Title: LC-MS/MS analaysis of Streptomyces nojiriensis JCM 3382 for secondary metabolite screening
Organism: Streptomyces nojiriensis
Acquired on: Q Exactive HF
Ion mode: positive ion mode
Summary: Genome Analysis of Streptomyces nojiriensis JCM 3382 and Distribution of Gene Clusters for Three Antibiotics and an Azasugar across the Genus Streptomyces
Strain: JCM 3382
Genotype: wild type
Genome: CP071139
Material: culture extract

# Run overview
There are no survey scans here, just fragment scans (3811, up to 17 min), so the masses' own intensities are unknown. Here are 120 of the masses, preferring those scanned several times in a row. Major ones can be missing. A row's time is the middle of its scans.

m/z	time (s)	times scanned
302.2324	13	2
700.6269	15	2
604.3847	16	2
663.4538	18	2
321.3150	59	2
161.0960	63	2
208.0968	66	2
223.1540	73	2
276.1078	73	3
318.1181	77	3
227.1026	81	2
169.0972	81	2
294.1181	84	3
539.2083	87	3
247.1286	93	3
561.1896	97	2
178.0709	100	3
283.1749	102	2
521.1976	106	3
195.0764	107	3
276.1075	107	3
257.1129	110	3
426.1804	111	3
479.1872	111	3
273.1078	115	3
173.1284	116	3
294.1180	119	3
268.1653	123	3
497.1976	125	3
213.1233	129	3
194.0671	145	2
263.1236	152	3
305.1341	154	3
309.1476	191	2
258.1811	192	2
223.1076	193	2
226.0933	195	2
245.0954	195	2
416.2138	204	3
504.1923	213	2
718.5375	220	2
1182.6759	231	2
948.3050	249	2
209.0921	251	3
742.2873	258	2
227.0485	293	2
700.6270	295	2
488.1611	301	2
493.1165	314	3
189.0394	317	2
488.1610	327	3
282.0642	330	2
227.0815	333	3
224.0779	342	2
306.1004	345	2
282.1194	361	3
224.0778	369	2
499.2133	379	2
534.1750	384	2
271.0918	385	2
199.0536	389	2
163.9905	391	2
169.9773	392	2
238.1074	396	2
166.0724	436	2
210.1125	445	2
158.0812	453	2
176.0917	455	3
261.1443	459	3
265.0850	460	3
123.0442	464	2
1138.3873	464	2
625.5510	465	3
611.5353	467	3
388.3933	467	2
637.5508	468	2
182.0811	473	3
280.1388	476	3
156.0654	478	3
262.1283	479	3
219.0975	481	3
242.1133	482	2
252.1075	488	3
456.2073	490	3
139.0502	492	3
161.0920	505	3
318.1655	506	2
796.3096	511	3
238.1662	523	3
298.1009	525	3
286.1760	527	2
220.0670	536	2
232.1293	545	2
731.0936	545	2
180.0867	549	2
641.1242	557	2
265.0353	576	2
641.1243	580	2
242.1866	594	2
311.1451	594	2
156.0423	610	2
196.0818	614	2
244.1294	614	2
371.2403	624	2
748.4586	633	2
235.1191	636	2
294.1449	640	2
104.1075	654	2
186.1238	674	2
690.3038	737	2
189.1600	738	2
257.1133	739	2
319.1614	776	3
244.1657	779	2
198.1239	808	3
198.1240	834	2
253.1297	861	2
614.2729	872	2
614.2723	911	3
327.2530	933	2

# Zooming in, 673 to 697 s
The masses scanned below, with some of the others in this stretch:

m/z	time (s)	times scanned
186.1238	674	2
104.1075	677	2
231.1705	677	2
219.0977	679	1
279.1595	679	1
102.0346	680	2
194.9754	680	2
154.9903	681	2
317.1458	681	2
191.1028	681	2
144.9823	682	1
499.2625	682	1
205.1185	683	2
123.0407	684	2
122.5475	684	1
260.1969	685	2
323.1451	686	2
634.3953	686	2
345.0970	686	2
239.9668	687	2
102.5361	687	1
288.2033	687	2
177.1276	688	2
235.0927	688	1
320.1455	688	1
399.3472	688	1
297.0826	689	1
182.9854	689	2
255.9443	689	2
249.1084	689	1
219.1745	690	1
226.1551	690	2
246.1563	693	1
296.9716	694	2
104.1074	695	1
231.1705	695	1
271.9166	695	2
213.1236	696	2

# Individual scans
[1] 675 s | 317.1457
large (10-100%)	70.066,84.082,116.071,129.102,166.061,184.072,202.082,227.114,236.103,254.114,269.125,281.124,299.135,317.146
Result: [M+H]+ of C12H20N4O6; best candidate, uncertain: NC(CCCN=C1N=C(CC(O)C(O)CO)C(=O)N1)C(=O)O. Estimated probability 0.59. Likely class: Carboxylic acids and derivatives.
Structure candidates for C12H20N4O6 [M+H]+, most likely first: NC(CCCN=C1N=C(CC(O)C(O)CO)C(=O)N1)C(=O)O 0.59; something else 0.41
Peak assignments: 70.066 C4H8N+; 84.082 C5H10N+; 116.071 C5H10NO2+; 129.102 C6H13N2O+ (loss of C6H8N2O5); 166.061 C7H8N3O2+ (loss of C5H13NO4); 184.072 C7H10N3O3+ (loss of C5H11NO3); 202.082 C7H12N3O4+ (loss of C5H9NO2); 227.114 C9H15N4O3+ (loss of C3H6O3); 236.103 C11H14N3O3+; 254.114 C11H16N3O4+ (loss of CH5NO2); 269.125 C11H17N4O4+ (loss of CH4O2); 317.146 precursor

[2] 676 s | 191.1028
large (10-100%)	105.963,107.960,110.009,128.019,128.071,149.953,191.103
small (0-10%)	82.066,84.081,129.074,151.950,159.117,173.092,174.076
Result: Composition C7H15N2O4+; not identified further. May be an in-source fragment. Some main peaks are unassigned, so the spectrum may be mixed.

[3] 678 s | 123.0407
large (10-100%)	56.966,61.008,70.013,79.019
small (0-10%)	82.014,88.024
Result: Likely magnesium adduct ion: MgC4H7N2O+. Estimated probability 0.75.

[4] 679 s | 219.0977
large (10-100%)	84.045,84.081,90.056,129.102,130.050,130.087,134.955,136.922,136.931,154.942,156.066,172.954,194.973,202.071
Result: Tentative composition C8H15N2O5+. May be an in-source fragment.

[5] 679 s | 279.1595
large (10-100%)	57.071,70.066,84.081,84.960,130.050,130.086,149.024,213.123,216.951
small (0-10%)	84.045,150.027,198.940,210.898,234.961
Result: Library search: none. Formula: undetermined. Fragments with one fitting formula: 149.024 C8H5O3+, 130.086 C6H12NO2+, 84.081 C5H10N+, 84.045 C4H6NO+. Commonly read as 149.024 (phthalate), 84.081 (lysine or pipecolate immonium), though other structures fit.

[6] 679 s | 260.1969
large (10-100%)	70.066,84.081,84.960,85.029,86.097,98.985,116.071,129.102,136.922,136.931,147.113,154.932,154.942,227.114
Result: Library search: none. Formula: undetermined. Fragments with one fitting formula: 147.113 C6H15N2O2+, 129.102 C6H13N2O+, 116.071 C5H10NO2+, 86.097 C5H12N+, 85.029 C4H5O2+, 84.081 C5H10N+. Commonly read as 86.097 (leucine or isoleucine immonium), 84.081 (lysine or pipecolate immonium), though other structures fit.

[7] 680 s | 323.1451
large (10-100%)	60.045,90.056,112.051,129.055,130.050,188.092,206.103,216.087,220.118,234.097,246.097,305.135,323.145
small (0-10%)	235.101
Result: Likely formula C12H22N2O8 ([M+H]+, ion C12H23N2O8+). Estimated probability 0.78. Likely class: Carboxylic acids and derivatives.
Peak assignments: 60.045 C2H6NO+; 90.056 C3H8NO2+; 129.055 C6H9O3+ (loss of C6H14N2O5); 130.050 C5H8NO3+ (loss of C7H15NO5); 188.092 C8H14NO4+ (loss of C4H9NO4); 206.103 C8H16NO5+ (loss of C4H7NO3); 216.087 C9H14NO5+ (loss of C3H9NO3); 220.118 C9H18NO5+ (loss of C3H5NO3); 234.097 C9H16NO6+ (loss of C3H7NO2); 246.097 C10H16NO6+ (loss of C2H7NO2); 305.135 C12H21N2O7+ (loss of H2O); 323.145 precursor

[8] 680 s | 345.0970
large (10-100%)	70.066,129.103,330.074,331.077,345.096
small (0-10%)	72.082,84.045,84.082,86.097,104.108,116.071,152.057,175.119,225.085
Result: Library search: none. Formula: undetermined. Fragments with one fitting formula: 129.103 C6H13N2O+, 116.071 C5H10NO2+, 104.108 C5H14NO+, 86.097 C5H12N+, 84.045 C4H6NO+.

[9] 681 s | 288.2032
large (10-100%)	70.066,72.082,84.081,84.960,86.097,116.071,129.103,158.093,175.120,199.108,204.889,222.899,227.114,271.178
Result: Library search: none. Formula: undetermined. Neutral losses: NH3 to 271.178. Fragments with one fitting formula: 158.093 C6H12N3O2+, 129.103 C6H13N2O+, 86.097 C5H12N+, 84.081 C5H10N+. Commonly read as 86.097 (leucine or isoleucine immonium), 84.081 (lysine or pipecolate immonium), though other structures fit.

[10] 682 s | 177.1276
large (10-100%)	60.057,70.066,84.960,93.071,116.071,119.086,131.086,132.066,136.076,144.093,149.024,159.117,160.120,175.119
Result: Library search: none. Formula: undetermined. Neutral losses: H2O to 159.117, C2H6O to 131.086. Fragments with one fitting formula: 159.117 C12H15+, 131.086 C10H11+, 119.086 C9H11+, 93.071 C7H9+.

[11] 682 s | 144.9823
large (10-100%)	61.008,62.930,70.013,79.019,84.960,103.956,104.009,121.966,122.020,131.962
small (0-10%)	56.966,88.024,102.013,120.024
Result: Likely iron adduct ion: FeC3H7NO2+. Estimated probability 0.96.

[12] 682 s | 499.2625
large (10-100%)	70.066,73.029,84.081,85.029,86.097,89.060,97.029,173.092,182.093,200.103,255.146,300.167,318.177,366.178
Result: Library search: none. Formula: undetermined. Fragments with one fitting formula: 173.092 C7H13N2O3+, 97.029 C5H5O2+, 89.060 C4H9O2+, 86.097 C5H12N+, 85.029 C4H5O2+, 84.081 C5H10N+. Commonly read as 89.060 (polyethylene glycol unit), 84.081 (lysine or pipecolate immonium), though other structures fit.

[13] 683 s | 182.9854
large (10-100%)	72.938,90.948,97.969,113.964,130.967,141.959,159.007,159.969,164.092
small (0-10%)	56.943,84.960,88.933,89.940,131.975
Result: Likely inorganic or metal-containing ion. Estimated probability 0.80.

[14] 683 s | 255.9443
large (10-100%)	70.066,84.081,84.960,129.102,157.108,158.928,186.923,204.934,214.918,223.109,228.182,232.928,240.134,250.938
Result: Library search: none. Formula: undetermined.

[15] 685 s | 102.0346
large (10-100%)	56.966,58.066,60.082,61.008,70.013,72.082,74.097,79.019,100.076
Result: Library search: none. Formula: undetermined.

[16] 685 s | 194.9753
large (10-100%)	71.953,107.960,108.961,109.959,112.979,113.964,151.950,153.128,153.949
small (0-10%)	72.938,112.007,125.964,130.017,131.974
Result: Likely inorganic or metal-containing ion. Estimated probability 0.80.

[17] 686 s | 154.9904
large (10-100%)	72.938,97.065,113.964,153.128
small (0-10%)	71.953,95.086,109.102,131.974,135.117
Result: Likely iron adduct ion: FeC4H7N2O+. Estimated probability 0.95.

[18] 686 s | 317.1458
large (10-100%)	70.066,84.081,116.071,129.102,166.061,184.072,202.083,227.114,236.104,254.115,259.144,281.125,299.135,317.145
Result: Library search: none. Formula: undetermined. Neutral losses: 2 H2O to 281.125. Fragments with one fitting formula: 166.061 C7H8N3O2+, 129.102 C6H13N2O+, 116.071 C5H10NO2+, 84.081 C5H10N+. Commonly read as 84.081 (lysine or pipecolate immonium), though other structures fit.

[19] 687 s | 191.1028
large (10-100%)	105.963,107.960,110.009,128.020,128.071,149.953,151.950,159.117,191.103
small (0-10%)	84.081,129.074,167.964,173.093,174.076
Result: Composition C7H15N2O4+; not identified further. May be an in-source fragment. Some main peaks are unassigned, so the spectrum may be mixed.

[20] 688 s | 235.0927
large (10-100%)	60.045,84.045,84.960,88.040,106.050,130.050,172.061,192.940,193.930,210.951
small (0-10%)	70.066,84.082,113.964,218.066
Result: [M+H]+ of C8H14N2O6; best candidate, uncertain: NC(CCC(=O)NC(CO)C(=O)O)C(=O)O. Estimated probability 0.59. Likely class: Carboxylic acids and derivatives.
Structure candidates for C8H14N2O6 [M+H]+, most likely first: NC(CCC(=O)NC(CO)C(=O)O)C(=O)O 0.59; something else 0.41
Peak assignments: 60.045 C2H6NO+ (loss of C6H9NO5); 70.066 C4H8N+ (loss of C4H7NO6); 84.045 C4H6NO+ (loss of C4H9NO5); 84.082 C5H10N+ (loss of C3H5NO6); 88.040 C3H6NO2+ (loss of C5H9NO4); 106.050 C3H8NO3+ (loss of C5H7NO3); 130.050 C5H8NO3+ (loss of C3H7NO3); 172.061 C7H10NO4+ (loss of CH5NO2); 218.066 C8H12NO6+ (loss of NH3)

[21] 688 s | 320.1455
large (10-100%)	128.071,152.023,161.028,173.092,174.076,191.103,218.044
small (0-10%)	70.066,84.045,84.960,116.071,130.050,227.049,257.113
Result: [M+H]+ of C12H21N3O7; a weak lead is gamma-glutamyl-meso-diaminopimelic acid, NC(CCCC(NC(=O)CCC(N)C(=O)O)C(=O)O)C(=O)O or something close to it. Estimated probability 0.51. Likely class: Carboxylic acids and derivatives.
Structure candidates for C12H21N3O7 [M+H]+, most likely first: gamma-glutamyl-meso-diaminopimelic acid, NC(CCCC(NC(=O)CCC(N)C(=O)O)C(=O)O)C(=O)O 0.26; something else 0.74
Peak assignments: 70.066 C4H8N+; 84.045 C4H6NO+; 116.071 C5H10NO2+; 128.071 C6H10NO2+ (loss of C6H12N2O5); 130.050 C5H8NO3+ (loss of C7H14N2O4); 152.023 C6H4N2O3+•; 173.092 C7H13N2O3+ (loss of C5H9NO4); 174.076 C7H12NO4+ (loss of C5H10N2O3); 191.103 C7H15N2O4+ (loss of C5H7NO3)

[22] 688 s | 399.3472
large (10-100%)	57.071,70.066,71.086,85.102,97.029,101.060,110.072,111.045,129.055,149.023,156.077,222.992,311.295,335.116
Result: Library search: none. Formula: undetermined. Fragments with one fitting formula: 156.077 C6H10N3O2+, 149.023 C8H5O3+, 129.055 C6H9O3+, 111.045 C6H7O2+, 110.072 C5H8N3+, 101.060 C5H9O2+, 97.029 C5H5O2+, 85.102 C6H13+. Commonly read as 149.023 (phthalate), 110.072 (histidine immonium), though other structures fit.

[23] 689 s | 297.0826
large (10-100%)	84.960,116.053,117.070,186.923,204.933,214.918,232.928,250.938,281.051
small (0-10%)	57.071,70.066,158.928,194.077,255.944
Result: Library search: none. Formula: undetermined.

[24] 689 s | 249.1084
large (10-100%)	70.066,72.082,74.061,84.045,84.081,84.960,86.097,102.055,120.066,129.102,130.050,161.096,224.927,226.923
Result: [M+H]+ of C9H16N2O6; a weak lead is gamma-glutamylthreonine, CC(O)C(NC(=O)CCC(N)C(=O)O)C(=O)O or something close to it. Estimated probability 0.50. Likely class: Carboxylic acids and derivatives.
Structure candidates for C9H16N2O6 [M+H]+, most likely first: gamma-glutamylthreonine, CC(O)C(NC(=O)CCC(N)C(=O)O)C(=O)O 0.13; something else 0.87
Peak assignments: 70.066 C4H8N+ (loss of C5H9NO6); 72.082 C4H10N+ (loss of C5H7NO6); 74.061 C3H8NO+ (loss of C6H9NO5); 84.045 C4H6NO+ (loss of C5H11NO5); 84.081 C5H10N+ (loss of C4H7NO6); 86.097 C5H12N+ (loss of C4H5NO6); 102.055 C4H8NO2+ (loss of C5H9NO4); 120.066 C4H10NO3+ (loss of C5H7NO3); 129.102 C6H13N2O+ (loss of C3H4O5); 130.050 C5H8NO3+ (loss of C4H9NO3)

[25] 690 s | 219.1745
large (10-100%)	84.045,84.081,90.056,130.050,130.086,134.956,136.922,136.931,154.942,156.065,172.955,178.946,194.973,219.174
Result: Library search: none. Formula: undetermined.

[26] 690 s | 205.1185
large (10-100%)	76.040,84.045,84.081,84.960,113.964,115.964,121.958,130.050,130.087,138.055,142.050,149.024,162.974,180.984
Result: Likely formula C8H16N2O4 ([M+H]+, ion C8H17N2O4+). Some main peaks are unassigned, so the spectrum may be mixed.

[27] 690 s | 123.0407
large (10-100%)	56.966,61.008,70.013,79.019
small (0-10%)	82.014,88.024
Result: Likely magnesium adduct ion: MgC4H7N2O+. Estimated probability 0.75.

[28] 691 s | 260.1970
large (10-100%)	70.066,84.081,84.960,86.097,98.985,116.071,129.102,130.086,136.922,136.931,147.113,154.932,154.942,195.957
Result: Tentative composition C12H26N3O3+. Estimated probability 0.61. Likely class: Carboxylic acids and derivatives.
Peak assignments: 70.066 C4H8N+ (loss of C8H18N2O3); 84.081 C5H10N+ (loss of C7H16N2O3); 86.097 C5H12N+ (loss of C7H14N2O3); 116.071 C5H10NO2+ (loss of C7H16N2O); 129.102 C6H13N2O+ (loss of C6H13NO2); 130.086 C6H12NO2+ (loss of C6H14N2O); 147.113 C6H15N2O2+ (loss of C6H11NO)

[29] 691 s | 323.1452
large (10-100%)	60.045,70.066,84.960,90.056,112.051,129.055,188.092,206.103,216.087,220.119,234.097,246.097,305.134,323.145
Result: Likely formula C12H22N2O8 ([M+H]+, ion C12H23N2O8+). Estimated probability 0.78. Likely class: Carboxylic acids and derivatives.
Peak assignments: 60.045 C2H6NO+; 70.066 C4H8N+; 90.056 C3H8NO2+; 129.055 C6H9O3+ (loss of C6H14N2O5); 188.092 C8H14NO4+ (loss of C4H9NO4); 206.103 C8H16NO5+ (loss of C4H7NO3); 216.087 C9H14NO5+ (loss of C3H9NO3); 220.119 C9H18NO5+ (loss of C3H5NO3); 234.097 C9H16NO6+ (loss of C3H7NO2); 246.097 C10H16NO6+ (loss of C2H7NO2); 323.145 precursor

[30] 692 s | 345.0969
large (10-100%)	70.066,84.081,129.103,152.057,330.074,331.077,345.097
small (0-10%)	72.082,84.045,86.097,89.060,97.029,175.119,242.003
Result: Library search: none. Formula: undetermined. Fragments with one fitting formula: 129.103 C6H13N2O+, 97.029 C5H5O2+, 89.060 C4H9O2+, 86.097 C5H12N+, 84.081 C5H10N+, 84.045 C4H6NO+. Commonly read as 84.081 (lysine or pipecolate immonium), though other structures fit.

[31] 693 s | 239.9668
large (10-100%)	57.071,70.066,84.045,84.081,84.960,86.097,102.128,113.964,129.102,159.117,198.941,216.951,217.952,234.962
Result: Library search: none. Formula: undetermined.

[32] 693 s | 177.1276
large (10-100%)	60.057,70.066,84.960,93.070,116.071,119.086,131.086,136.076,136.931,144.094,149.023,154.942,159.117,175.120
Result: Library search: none. Formula: undetermined. Neutral losses: H2O to 159.117, C2H6O to 131.086. Fragments with one fitting formula: 159.117 C12H15+, 131.086 C10H11+, 119.086 C9H11+, 93.070 C7H9+.

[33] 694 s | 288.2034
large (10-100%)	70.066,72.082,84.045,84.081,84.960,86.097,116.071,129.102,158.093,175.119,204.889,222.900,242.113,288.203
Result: Tentative composition C12H26N5O3+. Estimated probability 0.54. Likely class: Carboxylic acids and derivatives.
Peak assignments: 70.066 C4H8N+; 72.082 C4H10N+; 84.045 C4H6NO+; 84.081 C5H10N+; 86.097 C5H12N+; 116.071 C5H10NO2+ (loss of C7H16N4O); 129.102 C6H13N2O+ (loss of C6H13N3O2); 158.093 C6H12N3O2+ (loss of C6H14N2O); 175.119 C6H15N4O2+ (loss of C6H11NO); 288.203 precursor

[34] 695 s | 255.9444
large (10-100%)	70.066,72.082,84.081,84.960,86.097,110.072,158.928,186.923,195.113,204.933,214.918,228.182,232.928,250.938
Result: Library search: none. Formula: undetermined.

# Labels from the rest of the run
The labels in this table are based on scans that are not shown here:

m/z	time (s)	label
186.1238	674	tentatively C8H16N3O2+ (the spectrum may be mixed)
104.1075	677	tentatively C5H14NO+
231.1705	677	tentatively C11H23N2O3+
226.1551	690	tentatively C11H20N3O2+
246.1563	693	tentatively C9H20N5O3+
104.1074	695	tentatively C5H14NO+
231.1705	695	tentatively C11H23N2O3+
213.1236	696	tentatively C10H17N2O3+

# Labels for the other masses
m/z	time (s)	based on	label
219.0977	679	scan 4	tentatively C8H15N2O5+
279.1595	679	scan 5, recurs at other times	unlabelled (perhaps background, or a peak's tail)
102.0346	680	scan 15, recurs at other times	unlabelled (perhaps background, or a peak's tail)
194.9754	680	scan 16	probably an inorganic or metal-containing ion
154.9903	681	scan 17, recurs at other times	probably an iron adduct ion (perhaps background, or a peak's tail)
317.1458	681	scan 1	tentatively NC(CCCN=C1N=C(CC(O)C(O)CO)C(=O)N1)C(=O)O, C12H20N4O6 [M+H]+
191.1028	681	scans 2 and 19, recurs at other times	probably C7H15N2O4+ (the spectrum may be mixed) (perhaps background, or a peak's tail)
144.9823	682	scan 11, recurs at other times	probably an iron adduct ion (perhaps background, or a peak's tail)
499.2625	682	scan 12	unlabelled
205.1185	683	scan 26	probably C8H16N2O4 [M+H]+ (the spectrum may be mixed)
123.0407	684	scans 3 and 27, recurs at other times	probably a magnesium adduct ion (perhaps background, or a peak's tail)
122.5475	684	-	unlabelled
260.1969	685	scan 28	tentatively C12H26N3O3+
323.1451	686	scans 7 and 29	probably C12H22N2O8 [M+H]+
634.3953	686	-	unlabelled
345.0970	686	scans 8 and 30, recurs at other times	unlabelled (perhaps background, or a peak's tail)
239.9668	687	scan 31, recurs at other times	unlabelled (perhaps background, or a peak's tail)
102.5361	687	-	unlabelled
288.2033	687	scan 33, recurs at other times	tentatively C12H26N5O3+ (perhaps background, or a peak's tail)
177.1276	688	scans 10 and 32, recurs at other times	unlabelled (perhaps background, or a peak's tail)
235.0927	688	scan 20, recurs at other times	tentatively NC(CCC(=O)NC(CO)C(=O)O)C(=O)O, C8H14N2O6 [M+H]+ (perhaps background, or a peak's tail)
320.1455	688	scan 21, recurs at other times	tentatively gamma-glutamyl-meso-diaminopimelic acid or an isomer, C12H21N3O7 [M+H]+ (perhaps background, or a peak's tail)
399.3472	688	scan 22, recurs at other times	unlabelled (perhaps background, or a peak's tail)
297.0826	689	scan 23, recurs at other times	unlabelled (perhaps background, or a peak's tail)
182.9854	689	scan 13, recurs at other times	probably an inorganic or metal-containing ion (perhaps background, or a peak's tail)
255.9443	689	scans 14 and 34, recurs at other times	unlabelled (perhaps background, or a peak's tail)
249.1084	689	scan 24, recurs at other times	tentatively gamma-glutamylthreonine or an isomer, C9H16N2O6 [M+H]+ (perhaps background, or a peak's tail)
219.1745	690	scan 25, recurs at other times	unlabelled (perhaps background, or a peak's tail)
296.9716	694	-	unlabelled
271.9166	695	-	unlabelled